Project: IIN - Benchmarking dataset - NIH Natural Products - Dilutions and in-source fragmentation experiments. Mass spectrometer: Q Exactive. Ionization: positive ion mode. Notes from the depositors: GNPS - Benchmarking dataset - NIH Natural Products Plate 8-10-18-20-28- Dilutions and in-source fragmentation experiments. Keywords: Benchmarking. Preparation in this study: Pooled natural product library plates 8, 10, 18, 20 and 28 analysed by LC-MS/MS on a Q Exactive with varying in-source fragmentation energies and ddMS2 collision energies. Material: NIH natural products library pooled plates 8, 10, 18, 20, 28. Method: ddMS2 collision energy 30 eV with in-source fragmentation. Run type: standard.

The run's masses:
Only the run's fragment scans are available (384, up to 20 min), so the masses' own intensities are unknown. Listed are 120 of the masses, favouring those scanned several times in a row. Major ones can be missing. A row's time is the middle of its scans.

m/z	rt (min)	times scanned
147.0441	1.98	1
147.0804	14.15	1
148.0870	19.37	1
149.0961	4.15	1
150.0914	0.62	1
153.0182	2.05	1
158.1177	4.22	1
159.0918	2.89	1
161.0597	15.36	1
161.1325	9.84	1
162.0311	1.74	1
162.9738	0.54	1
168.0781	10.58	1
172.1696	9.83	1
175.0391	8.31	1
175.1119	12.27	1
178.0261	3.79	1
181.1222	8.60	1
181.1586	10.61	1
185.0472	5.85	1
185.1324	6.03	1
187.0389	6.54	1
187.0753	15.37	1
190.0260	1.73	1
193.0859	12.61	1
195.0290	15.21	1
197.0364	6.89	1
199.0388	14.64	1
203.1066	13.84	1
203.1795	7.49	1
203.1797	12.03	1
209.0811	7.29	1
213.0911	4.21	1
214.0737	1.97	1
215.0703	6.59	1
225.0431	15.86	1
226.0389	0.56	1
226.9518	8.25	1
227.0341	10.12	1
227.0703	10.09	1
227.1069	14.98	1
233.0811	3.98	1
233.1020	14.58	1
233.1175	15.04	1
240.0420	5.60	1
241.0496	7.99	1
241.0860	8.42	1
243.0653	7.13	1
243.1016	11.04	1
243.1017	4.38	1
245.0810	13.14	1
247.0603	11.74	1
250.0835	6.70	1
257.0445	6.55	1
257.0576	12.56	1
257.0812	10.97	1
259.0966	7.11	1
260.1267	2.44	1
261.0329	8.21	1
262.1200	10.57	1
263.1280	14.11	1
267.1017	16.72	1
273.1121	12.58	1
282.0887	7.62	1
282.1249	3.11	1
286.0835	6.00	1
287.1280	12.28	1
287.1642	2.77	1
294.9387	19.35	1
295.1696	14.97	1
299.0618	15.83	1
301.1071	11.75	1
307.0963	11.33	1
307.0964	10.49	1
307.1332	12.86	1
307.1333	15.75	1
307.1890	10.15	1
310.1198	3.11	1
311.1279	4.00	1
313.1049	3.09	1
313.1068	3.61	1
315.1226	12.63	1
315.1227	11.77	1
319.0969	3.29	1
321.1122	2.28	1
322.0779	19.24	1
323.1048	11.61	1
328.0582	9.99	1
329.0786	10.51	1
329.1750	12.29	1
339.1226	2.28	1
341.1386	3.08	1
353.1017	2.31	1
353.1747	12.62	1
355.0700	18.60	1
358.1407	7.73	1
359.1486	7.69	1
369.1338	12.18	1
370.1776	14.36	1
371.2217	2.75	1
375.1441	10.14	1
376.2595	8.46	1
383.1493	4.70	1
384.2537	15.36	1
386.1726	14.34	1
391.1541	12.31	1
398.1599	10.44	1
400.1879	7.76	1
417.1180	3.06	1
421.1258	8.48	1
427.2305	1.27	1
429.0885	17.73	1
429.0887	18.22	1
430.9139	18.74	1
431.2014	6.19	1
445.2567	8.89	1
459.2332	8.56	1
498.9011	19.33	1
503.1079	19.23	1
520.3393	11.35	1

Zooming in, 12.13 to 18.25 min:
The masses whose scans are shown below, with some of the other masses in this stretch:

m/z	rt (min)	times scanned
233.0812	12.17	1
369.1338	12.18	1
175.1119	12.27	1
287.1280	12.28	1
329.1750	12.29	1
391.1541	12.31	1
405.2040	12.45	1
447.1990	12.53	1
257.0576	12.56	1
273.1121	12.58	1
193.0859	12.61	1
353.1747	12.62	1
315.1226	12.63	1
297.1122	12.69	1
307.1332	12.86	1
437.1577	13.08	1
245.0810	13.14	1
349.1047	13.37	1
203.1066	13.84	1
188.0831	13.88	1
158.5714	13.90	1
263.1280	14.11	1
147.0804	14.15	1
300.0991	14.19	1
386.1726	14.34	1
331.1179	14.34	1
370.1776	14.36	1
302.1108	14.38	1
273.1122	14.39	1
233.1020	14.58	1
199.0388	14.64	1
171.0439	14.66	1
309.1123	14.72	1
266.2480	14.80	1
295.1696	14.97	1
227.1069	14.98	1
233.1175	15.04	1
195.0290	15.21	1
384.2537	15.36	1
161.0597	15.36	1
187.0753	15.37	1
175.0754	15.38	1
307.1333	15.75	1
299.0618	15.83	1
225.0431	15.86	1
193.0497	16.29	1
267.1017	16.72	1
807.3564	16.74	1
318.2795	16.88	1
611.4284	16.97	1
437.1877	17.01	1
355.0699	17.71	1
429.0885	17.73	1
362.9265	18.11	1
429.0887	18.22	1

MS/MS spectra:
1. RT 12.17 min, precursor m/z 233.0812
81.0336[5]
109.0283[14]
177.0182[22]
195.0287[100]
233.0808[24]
Mass differences fit C4H8 to 177.0182. By mass alone: 109.0283 C6H5O2+, 81.0336 C5H5O+. No confident formula. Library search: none.

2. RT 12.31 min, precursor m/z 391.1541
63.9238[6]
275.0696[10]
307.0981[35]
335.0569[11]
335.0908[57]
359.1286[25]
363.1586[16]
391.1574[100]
Mass differences fit CO to 363.1586, CH4O to 359.1286, C4H8 to 335.0908. No confident formula. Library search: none.

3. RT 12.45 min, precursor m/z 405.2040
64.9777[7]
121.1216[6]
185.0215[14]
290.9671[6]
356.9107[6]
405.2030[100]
Ion formula probably C24H30NaO4+. This ion alone may not settle the call.

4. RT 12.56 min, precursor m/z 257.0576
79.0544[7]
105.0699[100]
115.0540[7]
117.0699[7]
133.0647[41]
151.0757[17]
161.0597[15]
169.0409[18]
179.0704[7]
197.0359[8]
Ion formula probably C12H14ClO4+. (p = 0.67).
Annotated peaks:
197.0359: C10H10ClO2+ (loss of C2H4O2)
179.0704: C10H11O3+ (loss of C2H3ClO)
169.0409: C9H10ClO+ (loss of C3H4O3)
161.0597: C10H9O2+ (loss of C2H5ClO2)
151.0757: C9H11O2+
133.0647: C9H9O+
117.0699: C9H9+
115.0540: C9H7+
105.0699: C8H9+
79.0544: C6H7+

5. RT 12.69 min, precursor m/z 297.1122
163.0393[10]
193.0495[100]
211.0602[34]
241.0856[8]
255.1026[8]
C18H17O4+; most likely C18H16O4 as [M+H]+. No structure assigned. (p = 0.75).
Annotated peaks:
241.0856: C15H13O3+ (loss of C3H4O)
193.0495: C10H9O4+
163.0393: C9H7O3+

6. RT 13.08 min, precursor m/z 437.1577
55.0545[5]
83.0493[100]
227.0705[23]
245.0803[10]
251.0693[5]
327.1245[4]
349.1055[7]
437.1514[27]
C23H26NaO7+; most likely C23H26O7 as [M+Na]+. No structure assigned. (p = 0.87).
Ranked candidates for C23H26O7 [M+Na]+:
CC(C)=CC(=O)OC1C(OC(=O)C(C)C)c2c(ccc3ccc(=O)oc23)OC1(C)C: 44%
CC=C(C)C(=O)OC1C(OC(=O)C(C)C)c2c(ccc3ccc(=O)oc23)OC1(C)C: 6%
other: 50%
Annotated peaks:
349.1055: C19H18NaO5+ (loss of C4H8O2)
251.0693: C16H11O3+
245.0803: C14H13O4+
227.0705: C14H11O3+
83.0493: C5H7O+
55.0545: C4H7+

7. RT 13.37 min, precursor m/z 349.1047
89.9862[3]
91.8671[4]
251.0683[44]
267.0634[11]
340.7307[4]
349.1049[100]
Ion formula probably C19H18NaO5+. (p = 0.90).
Annotated peaks:
349.1049: precursor
267.0634: C14H12NaO4+ (loss of C5H6O)
251.0683: C14H12NaO3+ (loss of C5H6O2)

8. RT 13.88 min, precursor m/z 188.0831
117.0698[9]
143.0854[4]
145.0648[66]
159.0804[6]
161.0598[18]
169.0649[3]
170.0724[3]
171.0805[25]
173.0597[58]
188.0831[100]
Probably not a sample metabolite as such: calcium adduct ion, CaC6H16N2O2+. (p = 0.65)

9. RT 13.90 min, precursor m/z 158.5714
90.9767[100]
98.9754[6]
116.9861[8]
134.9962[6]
Likely inorganic or metal-containing ion. (p = 0.65)

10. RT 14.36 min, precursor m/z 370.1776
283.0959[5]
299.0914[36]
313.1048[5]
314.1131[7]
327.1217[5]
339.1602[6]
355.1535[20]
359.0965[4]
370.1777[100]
Candidate ion formulas, none certain: C18H29NO5P+, score 0.35. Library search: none.

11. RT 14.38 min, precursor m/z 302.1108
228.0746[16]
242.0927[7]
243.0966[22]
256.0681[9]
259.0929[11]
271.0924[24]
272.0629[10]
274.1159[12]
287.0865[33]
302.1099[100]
Ion formula probably C13H17N3NaO4+. (p = 0.58).
Annotated peaks:
302.1099: precursor
274.1159: C12H17N3NaO3+ (loss of CO)
271.0924: C12H14N3NaO3+•
259.0929: C11H14N3NaO3+•
242.0927: C13H12N3O2+
228.0746: C10H11N3NaO2+ (loss of C3H6O2)

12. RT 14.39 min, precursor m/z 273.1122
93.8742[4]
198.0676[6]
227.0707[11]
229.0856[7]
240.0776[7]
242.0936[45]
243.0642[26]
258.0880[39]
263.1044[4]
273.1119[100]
C16H17O4+; most likely C16H16O4 as [M+H]+. No structure assigned. (p = 0.87).
Annotated peaks:
273.1119: precursor
258.0880: C15H14O4+•
243.0642: C14H11O4+ (loss of C2H6)
242.0936: C15H14O3+•
240.0776: C15H12O3+•
229.0856: C14H13O3+ (loss of C2H4O)
227.0707: C14H11O3+ (loss of C2H6O)
198.0676: C13H10O2+•

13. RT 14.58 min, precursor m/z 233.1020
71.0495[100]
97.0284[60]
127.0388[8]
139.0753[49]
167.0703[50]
Ion formula probably C10H17O6+. This spectrum alone may not be enough to confirm it. (p = 0.82).
Ranked candidates for C10H18O7 [M+H-H2O]+:
CC(C)C(=O)OC1C(CO)OC(O)C(O)C1O: 5%
CCCC(=O)OC(C(O)C=O)C(O)C(O)CO: 3%
CC(C)C(=O)OCC(O)C(O)C(O)C(O)C=O: 3%
CC(C)C(=O)OC1C(O)C(O)OC(CO)C1O (in silico): 3%
other: 86%
Annotated peaks:
167.0703: C9H11O3+
139.0753: C8H11O2+ (loss of C2H6O4)
127.0388: C6H7O3+
97.0284: C5H5O2+
71.0495: C4H7O+

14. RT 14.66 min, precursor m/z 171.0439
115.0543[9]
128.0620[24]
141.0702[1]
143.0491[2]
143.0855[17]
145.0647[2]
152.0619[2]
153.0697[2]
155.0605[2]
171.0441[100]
Composition C11H7O2+; not identified further. Possibly formed in the source.

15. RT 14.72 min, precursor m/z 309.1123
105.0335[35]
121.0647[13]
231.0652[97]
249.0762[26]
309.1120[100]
Ion formula probably C19H17O4+. (p = 0.90).
Ranked candidates for C19H16O4 [M+H]+:
3-benzoyl-2-ethyl-7-methoxychromen-4-one, CCc1oc2cc(OC)ccc2c(=O)c1C(=O)c1ccccc1: 11%
(4-hydroxy-6,7-dimethoxynaphthalen-2-yl)-phenylmethanone, COc1cc2cc(C(=O)c3ccccc3)cc(O)c2cc1OC: 4%
3-(4-benzoylphenyl)-4-hydroxy-5,5-dimethylfuran-2-one, CC1(C)OC(=O)C(c2ccc(C(=O)c3ccccc3)cc2)=C1O: 3%
other: 82%
Annotated peaks:
309.1120: precursor
231.0652: C13H11O4+ (loss of C6H6)
121.0647: C8H9O+
105.0335: C7H5O+

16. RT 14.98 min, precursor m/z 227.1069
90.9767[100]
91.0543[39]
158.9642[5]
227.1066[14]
Ion formula probably C15H15O2+. Some main peaks are unassigned, so the spectrum may be mixed.

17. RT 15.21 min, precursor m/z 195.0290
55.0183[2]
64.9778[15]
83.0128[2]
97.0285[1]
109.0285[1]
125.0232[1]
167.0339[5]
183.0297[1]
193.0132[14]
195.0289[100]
Composition C9H7O5+; not identified further.

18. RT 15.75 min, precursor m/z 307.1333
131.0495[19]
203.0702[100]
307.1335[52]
C20H19O3+; most likely C20H18O3 as [M+H]+. No structure assigned. (p = 0.79).
Ranked candidates for C20H18O3 [M+H]+:
lonchocarpin, CC1(C)C=Cc2c(ccc(C(=O)C=Cc3ccccc3)c2O)O1: 35%
CC1(C)C=Cc2cc(C(=O)C=Cc3ccccc3)c(O)cc2O1: 10%
CC1(C)C=Cc2ccc(O)c(C(=O)C=Cc3ccccc3)c2O1: 3%
other: 52%
Annotated peaks:
307.1335: precursor
203.0702: C12H11O3+
131.0495: C9H7O+

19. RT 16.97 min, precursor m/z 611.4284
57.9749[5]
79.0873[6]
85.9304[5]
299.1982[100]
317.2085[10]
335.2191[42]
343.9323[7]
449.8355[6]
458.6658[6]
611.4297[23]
Candidate ion formulas, none certain: C36H60NaO6+, score 0.10. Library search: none.

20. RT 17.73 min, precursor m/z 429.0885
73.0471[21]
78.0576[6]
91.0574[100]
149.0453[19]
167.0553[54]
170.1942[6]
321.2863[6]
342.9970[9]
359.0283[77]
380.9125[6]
Likely siloxane background ion. (p = 0.95)

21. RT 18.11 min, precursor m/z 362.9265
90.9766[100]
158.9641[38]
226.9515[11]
Likely salt cluster ion. (p = 0.94)

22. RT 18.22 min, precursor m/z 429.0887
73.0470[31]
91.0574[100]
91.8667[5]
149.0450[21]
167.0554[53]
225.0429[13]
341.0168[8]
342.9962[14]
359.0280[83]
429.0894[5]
Likely siloxane background ion. (p = 0.95)

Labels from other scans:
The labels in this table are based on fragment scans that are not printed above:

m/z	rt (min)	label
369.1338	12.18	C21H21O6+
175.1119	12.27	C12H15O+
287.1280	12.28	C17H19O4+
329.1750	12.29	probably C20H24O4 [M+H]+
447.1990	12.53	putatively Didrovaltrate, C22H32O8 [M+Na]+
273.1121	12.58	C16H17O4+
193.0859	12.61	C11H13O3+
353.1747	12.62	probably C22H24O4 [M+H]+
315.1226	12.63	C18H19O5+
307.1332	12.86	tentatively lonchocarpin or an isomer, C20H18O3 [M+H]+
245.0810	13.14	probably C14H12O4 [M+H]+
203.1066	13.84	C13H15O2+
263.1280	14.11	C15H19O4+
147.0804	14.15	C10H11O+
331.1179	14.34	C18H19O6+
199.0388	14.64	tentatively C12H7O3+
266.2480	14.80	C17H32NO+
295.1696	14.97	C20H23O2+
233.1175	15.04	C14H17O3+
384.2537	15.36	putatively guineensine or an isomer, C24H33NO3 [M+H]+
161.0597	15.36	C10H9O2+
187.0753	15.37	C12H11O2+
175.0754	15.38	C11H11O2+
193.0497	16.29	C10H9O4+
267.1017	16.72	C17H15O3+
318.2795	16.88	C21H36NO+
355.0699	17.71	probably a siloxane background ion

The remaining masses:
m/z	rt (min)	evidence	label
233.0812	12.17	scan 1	unlabelled
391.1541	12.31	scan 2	unlabelled
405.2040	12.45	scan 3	tentatively C24H30NaO4+
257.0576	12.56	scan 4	tentatively C12H14ClO4+
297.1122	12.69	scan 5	probably C18H16O4 [M+H]+
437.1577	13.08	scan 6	probably C23H26O7 [M+Na]+
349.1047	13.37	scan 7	tentatively C19H18NaO5+
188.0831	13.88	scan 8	probably a calcium adduct ion
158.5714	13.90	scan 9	probably an inorganic or metal-containing ion
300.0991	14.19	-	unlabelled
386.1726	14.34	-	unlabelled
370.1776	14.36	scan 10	unlabelled
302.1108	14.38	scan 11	tentatively C13H17N3NaO4+
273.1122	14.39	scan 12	probably C16H16O4 [M+H]+
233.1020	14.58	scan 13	tentatively C10H17O6+
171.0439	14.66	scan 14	probably C11H7O2+
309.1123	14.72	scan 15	tentatively C19H17O4+
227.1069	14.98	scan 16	tentatively C15H15O2+ (the spectrum may be mixed)
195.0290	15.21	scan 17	probably C9H7O5+
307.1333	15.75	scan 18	probably C20H18O3 [M+H]+
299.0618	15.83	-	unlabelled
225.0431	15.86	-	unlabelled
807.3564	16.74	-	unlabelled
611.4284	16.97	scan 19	unlabelled
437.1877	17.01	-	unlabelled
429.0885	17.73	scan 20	probably a siloxane background ion
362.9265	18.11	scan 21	probably a salt cluster ion
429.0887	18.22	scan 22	probably a siloxane background ion